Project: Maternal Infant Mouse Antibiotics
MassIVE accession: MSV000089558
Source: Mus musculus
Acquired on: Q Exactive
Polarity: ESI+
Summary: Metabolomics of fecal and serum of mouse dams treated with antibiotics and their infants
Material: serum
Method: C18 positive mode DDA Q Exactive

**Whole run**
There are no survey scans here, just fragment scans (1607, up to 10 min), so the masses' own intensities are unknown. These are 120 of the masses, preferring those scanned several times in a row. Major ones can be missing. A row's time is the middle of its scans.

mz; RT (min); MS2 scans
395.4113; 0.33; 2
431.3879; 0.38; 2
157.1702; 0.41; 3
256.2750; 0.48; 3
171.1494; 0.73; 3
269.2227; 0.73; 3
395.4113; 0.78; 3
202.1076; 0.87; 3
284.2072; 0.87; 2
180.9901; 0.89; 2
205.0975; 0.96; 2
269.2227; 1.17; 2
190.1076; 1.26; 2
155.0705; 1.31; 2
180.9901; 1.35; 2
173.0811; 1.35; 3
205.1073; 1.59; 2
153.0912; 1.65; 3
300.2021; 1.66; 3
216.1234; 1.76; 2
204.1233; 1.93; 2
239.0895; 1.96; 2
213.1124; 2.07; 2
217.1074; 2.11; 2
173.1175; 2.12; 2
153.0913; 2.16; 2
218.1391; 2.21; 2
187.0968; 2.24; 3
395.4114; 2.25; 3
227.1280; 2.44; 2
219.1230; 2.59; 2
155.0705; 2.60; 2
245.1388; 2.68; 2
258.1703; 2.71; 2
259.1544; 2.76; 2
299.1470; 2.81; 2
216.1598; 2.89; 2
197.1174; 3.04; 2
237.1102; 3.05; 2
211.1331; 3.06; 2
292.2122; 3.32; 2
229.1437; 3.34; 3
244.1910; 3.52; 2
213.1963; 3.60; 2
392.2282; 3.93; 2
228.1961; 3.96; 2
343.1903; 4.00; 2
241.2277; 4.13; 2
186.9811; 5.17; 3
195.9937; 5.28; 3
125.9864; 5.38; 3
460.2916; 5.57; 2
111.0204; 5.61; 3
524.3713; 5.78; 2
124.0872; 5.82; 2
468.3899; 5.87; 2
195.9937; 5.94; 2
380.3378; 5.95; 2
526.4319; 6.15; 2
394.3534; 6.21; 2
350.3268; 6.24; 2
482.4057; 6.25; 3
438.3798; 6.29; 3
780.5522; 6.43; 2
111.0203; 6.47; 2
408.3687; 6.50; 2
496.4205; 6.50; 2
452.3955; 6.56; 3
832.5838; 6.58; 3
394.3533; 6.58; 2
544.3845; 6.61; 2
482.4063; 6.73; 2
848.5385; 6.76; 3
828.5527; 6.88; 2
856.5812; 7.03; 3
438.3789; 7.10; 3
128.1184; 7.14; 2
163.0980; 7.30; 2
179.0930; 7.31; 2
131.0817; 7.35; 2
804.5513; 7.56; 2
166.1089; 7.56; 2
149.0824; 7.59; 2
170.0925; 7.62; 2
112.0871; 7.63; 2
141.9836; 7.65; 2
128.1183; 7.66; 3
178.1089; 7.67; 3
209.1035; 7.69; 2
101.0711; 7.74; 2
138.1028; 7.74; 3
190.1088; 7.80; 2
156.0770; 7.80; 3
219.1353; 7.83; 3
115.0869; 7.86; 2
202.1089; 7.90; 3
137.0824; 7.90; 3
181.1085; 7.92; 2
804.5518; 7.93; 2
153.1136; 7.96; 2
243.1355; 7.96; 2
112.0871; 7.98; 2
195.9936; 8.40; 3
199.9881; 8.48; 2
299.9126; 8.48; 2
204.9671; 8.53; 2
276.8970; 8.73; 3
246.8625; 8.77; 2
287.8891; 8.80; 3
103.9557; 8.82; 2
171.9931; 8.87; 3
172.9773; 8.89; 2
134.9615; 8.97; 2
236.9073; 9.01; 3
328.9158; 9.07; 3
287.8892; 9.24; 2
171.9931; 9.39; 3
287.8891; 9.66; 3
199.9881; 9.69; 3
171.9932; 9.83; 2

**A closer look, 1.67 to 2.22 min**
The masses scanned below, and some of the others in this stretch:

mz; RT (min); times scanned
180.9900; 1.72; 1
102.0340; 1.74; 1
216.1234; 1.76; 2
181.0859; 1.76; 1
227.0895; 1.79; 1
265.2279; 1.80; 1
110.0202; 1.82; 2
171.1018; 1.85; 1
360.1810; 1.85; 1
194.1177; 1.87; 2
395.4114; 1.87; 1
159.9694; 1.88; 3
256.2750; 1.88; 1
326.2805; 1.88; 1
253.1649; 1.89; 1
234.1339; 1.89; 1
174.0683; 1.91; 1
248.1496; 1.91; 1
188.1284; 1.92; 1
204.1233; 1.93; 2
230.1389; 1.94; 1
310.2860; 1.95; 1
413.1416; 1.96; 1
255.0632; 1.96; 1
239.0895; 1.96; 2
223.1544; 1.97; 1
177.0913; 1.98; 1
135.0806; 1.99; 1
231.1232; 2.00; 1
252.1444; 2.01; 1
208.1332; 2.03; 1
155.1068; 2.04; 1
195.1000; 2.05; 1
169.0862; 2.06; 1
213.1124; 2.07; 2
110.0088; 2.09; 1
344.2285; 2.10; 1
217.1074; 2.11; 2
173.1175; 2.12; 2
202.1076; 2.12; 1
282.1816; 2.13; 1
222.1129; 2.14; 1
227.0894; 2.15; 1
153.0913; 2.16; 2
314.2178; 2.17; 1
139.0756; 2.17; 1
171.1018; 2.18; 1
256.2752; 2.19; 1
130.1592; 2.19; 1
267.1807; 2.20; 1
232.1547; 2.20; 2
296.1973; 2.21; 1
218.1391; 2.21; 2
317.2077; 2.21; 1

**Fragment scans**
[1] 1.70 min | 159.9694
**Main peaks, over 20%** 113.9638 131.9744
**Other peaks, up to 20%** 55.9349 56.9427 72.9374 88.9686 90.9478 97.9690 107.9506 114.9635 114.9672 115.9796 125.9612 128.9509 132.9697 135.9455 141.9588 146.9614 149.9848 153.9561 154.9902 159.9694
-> Reads as inorganic or metal-containing ion.

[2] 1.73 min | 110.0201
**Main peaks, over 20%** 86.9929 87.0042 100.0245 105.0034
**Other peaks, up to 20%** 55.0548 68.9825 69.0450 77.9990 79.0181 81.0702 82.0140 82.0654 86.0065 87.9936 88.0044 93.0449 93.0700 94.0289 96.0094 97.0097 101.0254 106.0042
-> Reads as inorganic or metal-containing ion.

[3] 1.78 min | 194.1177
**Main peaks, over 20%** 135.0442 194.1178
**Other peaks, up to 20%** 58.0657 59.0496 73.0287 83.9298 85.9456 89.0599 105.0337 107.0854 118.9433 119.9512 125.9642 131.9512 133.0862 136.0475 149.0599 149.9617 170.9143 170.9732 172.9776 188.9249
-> Best ion formula, uncertain: C11H16NO2+.
Candidates for C11H16NO2 [M]+, with the chance of each:
  (3-carboxyphenyl)methyl-trimethylazanium, C[N+](C)(C)Cc1cccc(C(=O)O)c1 (37%)
  (4-carboxyphenyl)methyl-trimethylazanium, C[N+](C)(C)Cc1ccc(C(=O)O)cc1 (5%)
  other (58%)
Annotated peaks:
  58.0657 C3H8N+
  59.0496 C3H7O+
  73.0287 C3H5O2+
  135.0442 C8H7O2+ loss of C3H9N
  149.0599 C9H9O2+ loss of C2H7N
  194.1178 C11H16NO2+ precursor

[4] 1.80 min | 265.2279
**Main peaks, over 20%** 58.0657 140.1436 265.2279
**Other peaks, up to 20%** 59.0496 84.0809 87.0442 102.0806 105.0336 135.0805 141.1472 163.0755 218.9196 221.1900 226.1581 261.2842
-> Ranked ion formulas (unconfirmed): C16H29N2O+, score 0.26. Fragments with one fitting formula: 140.1436 C9H18N+, 135.0805 C9H11O+, 84.0809 C5H10N+, 59.0496 C3H7O+.

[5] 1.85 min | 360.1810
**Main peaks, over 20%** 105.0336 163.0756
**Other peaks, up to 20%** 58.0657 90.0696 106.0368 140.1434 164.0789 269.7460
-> [M+NH4]+ of C20H22O5; best candidate, uncertain: Di(propylene glycol) dibenzoate, CC(COCC(C)OC(=O)c1ccccc1)OC(=O)c1ccccc1. Class: Benzene and substituted derivatives.
Candidates for C20H22O5 [M+NH4]+, with the chance of each:
  Di(propylene glycol) dibenzoate, CC(COCC(C)OC(=O)c1ccccc1)OC(=O)c1ccccc1 (63%)
  2-(2-benzoyloxypropoxy)propyl benzoate, CC(COC(=O)c1ccccc1)OCC(C)OC(=O)c1ccccc1 (14%)
  2-(1-benzoyloxypropan-2-yloxy)propyl benzoate, CC(COC(=O)c1ccccc1)OC(C)COC(=O)c1ccccc1 (6%)
  3-(3-benzoyloxypropoxy)propyl benzoate, O=C(OCCCOCCCOC(=O)c1ccccc1)c1ccccc1 (4%)
  other (13%)
Annotated peaks:
  105.0336 C7H5O+
  163.0756 C10H11O2+

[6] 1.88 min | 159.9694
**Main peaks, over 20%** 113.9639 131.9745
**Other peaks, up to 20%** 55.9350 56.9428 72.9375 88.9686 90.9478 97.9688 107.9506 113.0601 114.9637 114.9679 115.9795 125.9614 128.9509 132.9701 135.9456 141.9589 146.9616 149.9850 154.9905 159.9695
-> Reads as inorganic or metal-containing ion.

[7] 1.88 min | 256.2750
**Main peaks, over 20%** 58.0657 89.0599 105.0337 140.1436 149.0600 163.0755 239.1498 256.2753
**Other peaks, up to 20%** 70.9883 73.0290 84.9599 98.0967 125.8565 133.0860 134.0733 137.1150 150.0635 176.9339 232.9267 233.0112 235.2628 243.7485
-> Best ion formula, uncertain: C15H34N3+. Some main peaks are unassigned, so the spectrum may be mixed.

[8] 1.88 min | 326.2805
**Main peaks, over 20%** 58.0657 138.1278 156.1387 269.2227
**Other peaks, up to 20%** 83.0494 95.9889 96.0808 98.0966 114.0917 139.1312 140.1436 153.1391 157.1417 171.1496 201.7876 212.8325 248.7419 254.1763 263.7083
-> C18H36N3O2+; most likely C18H35N3O2 as [M+H]+. No structure assigned.
Annotated peaks:
  58.0657 C3H8N+
  83.0494 C5H7O+
  96.0808 C6H10N+
  98.0966 C6H12N+
  114.0917 C6H12NO+
  138.1278 C9H16N+
  140.1436 C9H18N+
  153.1391 C9H17N2+
  156.1387 C9H18NO+
  171.1496 C9H19N2O+
  269.2227 C15H29N2O2+ loss of C3H7N

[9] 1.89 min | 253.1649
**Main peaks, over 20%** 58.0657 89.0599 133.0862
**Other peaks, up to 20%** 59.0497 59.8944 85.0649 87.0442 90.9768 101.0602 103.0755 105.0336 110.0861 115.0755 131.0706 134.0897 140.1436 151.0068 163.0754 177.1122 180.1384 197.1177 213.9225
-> C11H25O6+; most likely C11H24O6 as [M+H]+. No structure assigned. Class: Organooxygen compounds.
Candidates for C11H24O6 [M+H]+, with the chance of each:
  OCCCOCCOCCOCCOCCO (in silico) (6%)
  CC(O)COCCOCCOCCOCCO (4%)
  2,5,8,11,14-Pentaoxahexadecan-16-ol, COCCOCCOCCOCCOCCO (3%)
  other (87%)
Annotated peaks:
  59.0497 C3H7O+
  85.0649 C5H9O+
  87.0442 C4H7O2+
  89.0599 C4H9O2+
  115.0755 C6H11O2+
  133.0862 C6H13O3+
  177.1122 C8H17O4+ loss of C3H8O2

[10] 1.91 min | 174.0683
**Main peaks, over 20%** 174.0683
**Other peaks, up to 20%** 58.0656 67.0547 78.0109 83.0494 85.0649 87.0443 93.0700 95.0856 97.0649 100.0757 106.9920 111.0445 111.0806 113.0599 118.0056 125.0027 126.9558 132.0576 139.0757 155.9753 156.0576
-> Best ion formula, uncertain: C8H13ClNO+.
Annotated peaks:
  58.0656 C3H8N+
  67.0547 C5H7+
  78.0109 C2H5ClN+ loss of C6H8O
  83.0494 C5H7O+ loss of C3H6ClN
  85.0649 C5H9O+ loss of C3H4ClN
  93.0700 C7H9+ loss of CH4ClNO
  95.0856 C7H11+ loss of CH2ClNO
  97.0649 C6H9O+ loss of C2H4ClN
  100.0757 C5H10NO+ loss of C3H3Cl
  111.0806 C7H11O+ loss of CH2ClN
  118.0056 C4H5ClNO+ loss of C4H8
  132.0576 C6H11ClN+ loss of C2H2O
  156.0576 C8H11ClN+ loss of H2O
  174.0683 C8H13ClNO+ precursor

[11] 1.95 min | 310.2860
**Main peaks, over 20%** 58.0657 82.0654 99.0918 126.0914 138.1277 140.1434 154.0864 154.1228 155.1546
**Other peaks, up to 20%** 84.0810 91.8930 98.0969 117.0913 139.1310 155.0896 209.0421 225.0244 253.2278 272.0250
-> Fragments with one fitting formula: 155.1546 C9H19N2+, 154.1228 C9H16NO+, 140.1434 C9H18N+, 138.1277 C9H16N+, 126.0914 C7H12NO+, 99.0918 C5H11N2+, 98.0969 C6H12N+, 84.0810 C5H10N+, 82.0654 C5H8N+, 58.0657 C3H8N+. Often a marker: 84.0810 (lysine or pipecolate immonium); isomers are possible.

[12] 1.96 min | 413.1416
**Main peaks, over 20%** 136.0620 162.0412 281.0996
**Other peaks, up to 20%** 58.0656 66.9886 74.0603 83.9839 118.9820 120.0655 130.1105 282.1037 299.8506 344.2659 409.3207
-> Putatively N6-Threonylcarbamoyladenosine (C15H20N6O8, [M+H]+): CC(O)C(NC(=O)Nc1ncnc2c1ncn2C1OC(CO)C(O)C1O)C(=O)O Regioisomers cannot be ruled out by MS2. Compound class: Nucleosides, nucleotides, and analogues / Purine nucleosides.
Annotated peaks:
  74.0603 C3H8NO+
  120.0655 C4H10NO3+
  136.0620 C5H6N5+ protonated adenine
  162.0412 C6H4N5O+
  281.0996 C10H13N6O4+

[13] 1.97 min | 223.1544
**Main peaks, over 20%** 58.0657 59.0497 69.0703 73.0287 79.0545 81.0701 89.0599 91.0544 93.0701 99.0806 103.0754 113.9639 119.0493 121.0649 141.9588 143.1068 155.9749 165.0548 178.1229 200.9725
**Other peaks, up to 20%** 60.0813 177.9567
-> Best ion formula, uncertain: C10H23O5+.
Candidates for C10H22O5 [M+H]+, with the chance of each:
  Tetraglyme, COCCOCCOCCOCCOC (23%)
  other (77%)
Annotated peaks:
  59.0497 C3H7O+
  69.0703 C5H9+
  73.0287 C3H5O2+
  79.0545 C6H7+
  81.0701 C6H9+
  89.0599 C4H9O2+
  91.0544 C7H7+
  93.0701 C7H9+
  99.0806 C6H11O+
  103.0754 C5H11O2+
  121.0649 C8H9O+
  143.1068 C8H15O2+

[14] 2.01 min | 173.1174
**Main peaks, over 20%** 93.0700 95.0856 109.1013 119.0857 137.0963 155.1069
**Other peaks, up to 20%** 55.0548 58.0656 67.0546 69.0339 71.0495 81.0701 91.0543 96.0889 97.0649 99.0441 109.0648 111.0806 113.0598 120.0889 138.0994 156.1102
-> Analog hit: gamma-Decalactone | CCCCCCC1CCC(=O)O1 | [M+H]+ | delta +1.9793 | +O -CH2. Ion C9H17O3+, neutral C9H16O3. The link is tentative.
Annotated peaks:
  55.0548 C4H7+
  67.0546 C5H7+
  69.0339 C4H5O+
  71.0495 C4H7O+
  81.0701 C6H9+ loss of C3H8O3
  91.0543 C7H7+
  93.0700 C7H9+
  95.0856 C7H11+ loss of C2H6O3
  97.0649 C6H9O+ loss of C3H8O2
  99.0441 C5H7O2+ loss of C4H10O
  109.0648 C7H9O+
  109.1013 C8H13+ loss of CH2O2 + H2O
  111.0806 C7H11O+ loss of C2H6O2
  113.0598 C6H9O2+ loss of C3H8O
  119.0857 C9H11+ loss of 3 H2O
  137.0963 C9H13O+ loss of 2 H2O
  155.1069 C9H15O2+ loss of H2O

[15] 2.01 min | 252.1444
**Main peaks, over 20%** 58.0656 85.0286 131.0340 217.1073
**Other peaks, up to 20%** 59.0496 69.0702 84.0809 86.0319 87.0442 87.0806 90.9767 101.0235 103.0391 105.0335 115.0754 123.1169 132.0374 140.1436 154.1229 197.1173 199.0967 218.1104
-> Ion formula C10H22NO6+; adduct and structure open.
Annotated peaks:
  69.0702 C5H9+
  85.0286 C4H5O2+
  103.0391 C4H7O3+
  123.1169 C9H15+
  131.0340 C5H7O4+
  154.1229 C9H16NO+
  217.1073 C10H17O5+ loss of H2O + NH3

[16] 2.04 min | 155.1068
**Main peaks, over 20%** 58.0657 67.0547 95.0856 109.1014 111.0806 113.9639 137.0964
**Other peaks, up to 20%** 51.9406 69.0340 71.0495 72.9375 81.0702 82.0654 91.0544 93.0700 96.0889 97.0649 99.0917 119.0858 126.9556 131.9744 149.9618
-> Comes out with scan 14, and the two masses fit one molecule, C9H16O3, as [M+H]+ there and [M+H-H2O]+ here. The ion is then C9H15O2+.
Annotated peaks:
  67.0547 C5H7+ loss of C4H8O2
  69.0340 C4H5O+ loss of C5H10O
  71.0495 C4H7O+ loss of C5H8O
  81.0702 C6H9+ loss of C3H6O2
  91.0544 C7H7+
  93.0700 C7H9+ loss of C2H6O2
  95.0856 C7H11+ loss of C2H4O2
  97.0649 C6H9O+ loss of C3H6O
  109.1014 C8H13+ loss of CH2O2
  111.0806 C7H11O+ loss of C2H4O
  119.0858 C9H11+ loss of 2 H2O
  137.0964 C9H13O+ loss of H2O

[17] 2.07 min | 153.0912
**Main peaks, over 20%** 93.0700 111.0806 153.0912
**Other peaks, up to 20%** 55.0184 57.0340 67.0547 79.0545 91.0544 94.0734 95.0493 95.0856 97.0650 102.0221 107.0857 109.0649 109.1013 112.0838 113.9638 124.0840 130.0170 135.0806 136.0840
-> Ion formula C9H13O2+; adduct and structure open.
Annotated peaks:
  57.0340 C3H5O+ loss of C6H8O
  93.0700 C7H9+ loss of C2H4O2
  95.0856 C7H11+ loss of C2H2O2
  97.0650 C6H9O+ loss of C3H4O
  107.0857 C8H11+ loss of CH2O2
  111.0806 C7H11O+ loss of C2H2O
  135.0806 C9H11O+ loss of H2O
  153.0912 C9H13O2+ precursor

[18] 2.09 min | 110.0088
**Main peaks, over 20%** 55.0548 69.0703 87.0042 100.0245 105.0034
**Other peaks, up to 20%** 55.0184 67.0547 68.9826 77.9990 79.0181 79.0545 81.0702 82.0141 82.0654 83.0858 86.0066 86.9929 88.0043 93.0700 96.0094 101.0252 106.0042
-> Reads as magnesium adduct ion (MgC3H4NO2+). This scan alone may not settle the call.

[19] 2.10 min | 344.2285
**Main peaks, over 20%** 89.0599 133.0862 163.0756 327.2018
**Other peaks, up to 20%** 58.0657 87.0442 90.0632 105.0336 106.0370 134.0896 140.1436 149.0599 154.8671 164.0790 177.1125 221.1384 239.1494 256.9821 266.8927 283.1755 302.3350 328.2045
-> [M+NH4]+ of C14H30O8, probably heptaethylene glycol, OCCOCCOCCOCCOCCOCCOCCO. Class: Organooxygen compounds.
Candidates for C14H30O8 [M+NH4]+, with the chance of each:
  heptaethylene glycol, OCCOCCOCCOCCOCCOCCOCCO (86%)
  other (14%)
Annotated peaks:
  89.0599 C4H9O2+
  105.0336 C7H5O+
  133.0862 C6H13O3+
  163.0756 C10H11O2+
  177.1125 C8H17O4+
  327.2018 C14H31O8+ loss of NH3

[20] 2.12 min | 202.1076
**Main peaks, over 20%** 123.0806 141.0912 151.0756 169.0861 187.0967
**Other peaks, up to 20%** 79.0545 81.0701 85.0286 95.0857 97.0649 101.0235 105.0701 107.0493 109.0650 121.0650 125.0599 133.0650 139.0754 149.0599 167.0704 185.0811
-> Ion formula C9H16NO4+; adduct and structure open.

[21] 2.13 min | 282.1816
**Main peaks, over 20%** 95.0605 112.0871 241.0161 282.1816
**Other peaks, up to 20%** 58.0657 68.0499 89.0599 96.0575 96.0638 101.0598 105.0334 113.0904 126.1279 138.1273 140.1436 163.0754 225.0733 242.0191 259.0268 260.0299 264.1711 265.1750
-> C14H24N3O3+; most likely C14H23N3O3 as [M+H]+. No structure assigned. Class: Fatty Acyls.
Candidates for C14H23N3O3 [M+H]+, with the chance of each:
  O=C(O)CCCCCCCC(=O)NCCc1cnc[nH]1 (in silico) (16%)
  other (84%)
Annotated peaks:
  58.0657 C3H8N+
  95.0605 C5H7N2+
  112.0871 C5H10N3+
  140.1436 C9H18N+
  163.0754 C10H11O2+
  264.1711 C14H22N3O2+ loss of H2O
  282.1816 C14H24N3O3+ precursor

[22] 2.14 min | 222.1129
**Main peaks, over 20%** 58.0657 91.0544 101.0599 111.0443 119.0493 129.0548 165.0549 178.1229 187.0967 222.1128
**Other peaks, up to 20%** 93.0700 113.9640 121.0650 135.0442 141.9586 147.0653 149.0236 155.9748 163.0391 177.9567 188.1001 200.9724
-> Ion formula C12H16NO3+; adduct and structure open.
Annotated peaks:
  58.0657 C3H8N+
  91.0544 C7H7+
  93.0700 C7H9+
  101.0599 C5H9O2+
  111.0443 C6H7O2+
  119.0493 C8H7O+
  121.0650 C8H9O+
  129.0548 C6H9O3+ loss of C6H7N
  135.0442 C8H7O2+ loss of C4H9NO
  149.0236 C8H5O3+ loss of C4H11N
  163.0391 C9H7O3+ loss of C3H9N
  165.0549 C9H9O3+ loss of C3H7N
  178.1229 C11H16NO+ loss of CO2
  222.1128 C12H16NO3+ precursor

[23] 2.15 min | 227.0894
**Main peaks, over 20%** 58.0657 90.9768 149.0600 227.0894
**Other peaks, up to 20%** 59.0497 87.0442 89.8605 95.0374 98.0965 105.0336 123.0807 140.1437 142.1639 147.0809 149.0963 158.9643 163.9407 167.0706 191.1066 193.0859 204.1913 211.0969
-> Ion formula C9H16NaO5+; adduct and structure open. This ion alone may not settle the call.

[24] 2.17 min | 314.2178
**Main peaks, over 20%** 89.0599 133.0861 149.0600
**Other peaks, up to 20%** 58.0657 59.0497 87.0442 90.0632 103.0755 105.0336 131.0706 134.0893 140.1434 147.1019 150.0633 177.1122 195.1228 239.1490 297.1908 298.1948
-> [M+NH4]+ of C13H28O7, probably hexaethylene glycol monomethyl ether, COCCOCCOCCOCCOCCOCCO. Class: Organooxygen compounds.
Candidates for C13H28O7 [M+NH4]+, with the chance of each:
  hexaethylene glycol monomethyl ether, COCCOCCOCCOCCOCCOCCO (71%)
  other (29%)
Annotated peaks:
  89.0599 C4H9O2+
  105.0336 C7H5O+
  133.0861 C6H13O3+
  149.0600 C9H9O2+
  297.1908 C13H29O7+ loss of NH3

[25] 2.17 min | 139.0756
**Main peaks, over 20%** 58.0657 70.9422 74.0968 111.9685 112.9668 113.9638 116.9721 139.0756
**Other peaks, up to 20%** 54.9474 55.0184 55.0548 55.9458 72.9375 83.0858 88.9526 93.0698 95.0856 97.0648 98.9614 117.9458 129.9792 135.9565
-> Best ion formula, uncertain: C8H11O2+. Some main peaks are unassigned, so the spectrum may be mixed.

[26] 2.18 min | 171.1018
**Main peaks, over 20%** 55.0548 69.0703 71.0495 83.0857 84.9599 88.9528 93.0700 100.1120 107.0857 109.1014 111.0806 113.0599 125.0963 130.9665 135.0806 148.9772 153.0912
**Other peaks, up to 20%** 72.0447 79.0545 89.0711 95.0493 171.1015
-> C9H15O3+; most likely C9H14O3 as [M+H]+. No structure assigned.
Annotated peaks:
  55.0548 C4H7+
  69.0703 C5H9+
  71.0495 C4H7O+
  79.0545 C6H7+ loss of C3H8O3
  83.0857 C6H11+ loss of C3H4O3
  93.0700 C7H9+ loss of C2H6O3
  95.0493 C6H7O+ loss of C3H8O2
  107.0857 C8H11+ loss of CH2O2 + H2O
  109.1014 C8H13+ loss of CH2O3
  111.0806 C7H11O+ loss of C2H4O2
  113.0599 C6H9O2+ loss of C3H6O
  125.0963 C8H13O+ loss of CH2O2
  135.0806 C9H11O+ loss of 2 H2O
  153.0912 C9H13O2+ loss of H2O
  171.1015 C9H15O3+ precursor

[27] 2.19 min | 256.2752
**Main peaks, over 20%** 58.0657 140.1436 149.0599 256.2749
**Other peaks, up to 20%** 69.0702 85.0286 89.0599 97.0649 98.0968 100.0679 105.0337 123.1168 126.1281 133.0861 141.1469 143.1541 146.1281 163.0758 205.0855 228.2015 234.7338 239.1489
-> Best ion formula, uncertain: C15H34N3+.
Annotated peaks:
  58.0657 C3H8N+
  69.0702 C5H9+
  98.0968 C6H12N+
  123.1168 C9H15+
  126.1281 C8H16N+
  140.1436 C9H18N+
  143.1541 C8H19N2+
  256.2749 C15H34N3+ precursor

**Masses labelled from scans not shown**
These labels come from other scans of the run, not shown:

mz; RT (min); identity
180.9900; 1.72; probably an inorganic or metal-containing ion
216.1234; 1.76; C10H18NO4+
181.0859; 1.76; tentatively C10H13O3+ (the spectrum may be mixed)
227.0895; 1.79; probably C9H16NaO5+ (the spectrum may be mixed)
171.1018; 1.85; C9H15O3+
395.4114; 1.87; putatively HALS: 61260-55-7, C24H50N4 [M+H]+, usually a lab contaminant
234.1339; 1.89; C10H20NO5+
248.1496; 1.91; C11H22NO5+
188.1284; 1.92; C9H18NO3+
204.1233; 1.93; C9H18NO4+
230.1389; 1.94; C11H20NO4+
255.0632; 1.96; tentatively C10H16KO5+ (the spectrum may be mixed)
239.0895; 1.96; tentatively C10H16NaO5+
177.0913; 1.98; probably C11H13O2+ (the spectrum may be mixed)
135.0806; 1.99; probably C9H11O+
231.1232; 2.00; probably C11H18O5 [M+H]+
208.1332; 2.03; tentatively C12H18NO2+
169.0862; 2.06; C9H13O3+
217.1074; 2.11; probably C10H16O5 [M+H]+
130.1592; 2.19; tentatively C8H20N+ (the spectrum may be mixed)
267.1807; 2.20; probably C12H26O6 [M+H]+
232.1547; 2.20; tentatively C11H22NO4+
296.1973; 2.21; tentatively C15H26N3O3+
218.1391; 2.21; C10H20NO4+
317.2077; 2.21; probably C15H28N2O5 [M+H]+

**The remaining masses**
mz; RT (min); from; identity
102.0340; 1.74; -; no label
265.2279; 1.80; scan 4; no label
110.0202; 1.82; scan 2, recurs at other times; probably an inorganic or metal-containing ion (perhaps background, or a peak's tail)
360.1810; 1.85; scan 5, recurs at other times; tentatively Di(propylene glycol) dibenzoate, C20H22O5 [M+NH4]+, usually a lab contaminant (perhaps background, or a peak's tail)
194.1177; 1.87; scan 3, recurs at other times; tentatively C11H16NO2+ (perhaps background, or a peak's tail)
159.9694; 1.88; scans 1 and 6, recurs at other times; probably an inorganic or metal-containing ion (perhaps background, or a peak's tail)
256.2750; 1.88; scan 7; tentatively C15H34N3+ (the spectrum may be mixed)
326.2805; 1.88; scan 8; probably C18H35N3O2 [M+H]+
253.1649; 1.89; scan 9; probably C11H24O6 [M+H]+
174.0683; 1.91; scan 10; tentatively C8H13ClNO+
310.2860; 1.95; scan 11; no label
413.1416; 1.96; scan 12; putatively N6-Threonylcarbamoyladenosine, C15H20N6O8 [M+H]+
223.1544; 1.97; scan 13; tentatively C10H23O5+
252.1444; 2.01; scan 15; C10H22NO6+
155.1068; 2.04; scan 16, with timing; probably [M+H-H2O]+ of the molecule that gives 173.1175 (C9H16O3)
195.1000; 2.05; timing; probably [M+Na]+ of the molecule that gives 173.1175 (C9H16O3)
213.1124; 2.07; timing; probably [M+H-H2O]+ of the molecule that gives 231.1232 (C11H18O5)
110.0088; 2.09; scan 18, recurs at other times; probably a magnesium adduct ion (perhaps background, or a peak's tail)
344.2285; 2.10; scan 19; likely heptaethylene glycol, C14H30O8 [M+NH4]+, usually a lab contaminant
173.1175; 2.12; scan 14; probably C9H16O3 [M+H]+
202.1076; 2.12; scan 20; probably C9H16NO4+
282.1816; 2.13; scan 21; probably C14H23N3O3 [M+H]+
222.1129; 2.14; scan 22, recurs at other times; C12H16NO3+ (perhaps background, or a peak's tail)
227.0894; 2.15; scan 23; probably C9H16NaO5+
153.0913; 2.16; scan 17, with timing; probably [M+H-H2O]+ of the molecule that gives 171.1018 (C9H14O3)
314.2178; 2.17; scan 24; likely hexaethylene glycol monomethyl ether, C13H28O7 [M+NH4]+, usually a lab contaminant
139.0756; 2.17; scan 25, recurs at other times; tentatively C8H11O2+ (the spectrum may be mixed) (perhaps background, or a peak's tail)
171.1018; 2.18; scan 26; probably C9H14O3 [M+H]+
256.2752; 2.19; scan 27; tentatively C15H34N3+

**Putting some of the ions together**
- At 2.00 min, 2 masses probably come from one molecule, C11H18O5: 231.1232 [M+H]+ and 213.1124 [M+H-H2O]+.
- At 2.12 min, 3 masses probably come from one molecule, C9H16O3: 173.1175 [M+H]+, 195.1000 [M+Na]+ and 155.1068 [M+H-H2O]+.
- At 2.18 min, 2 masses probably come from one molecule, C9H14O3: 171.1018 [M+H]+ and 153.0913 [M+H-H2O]+.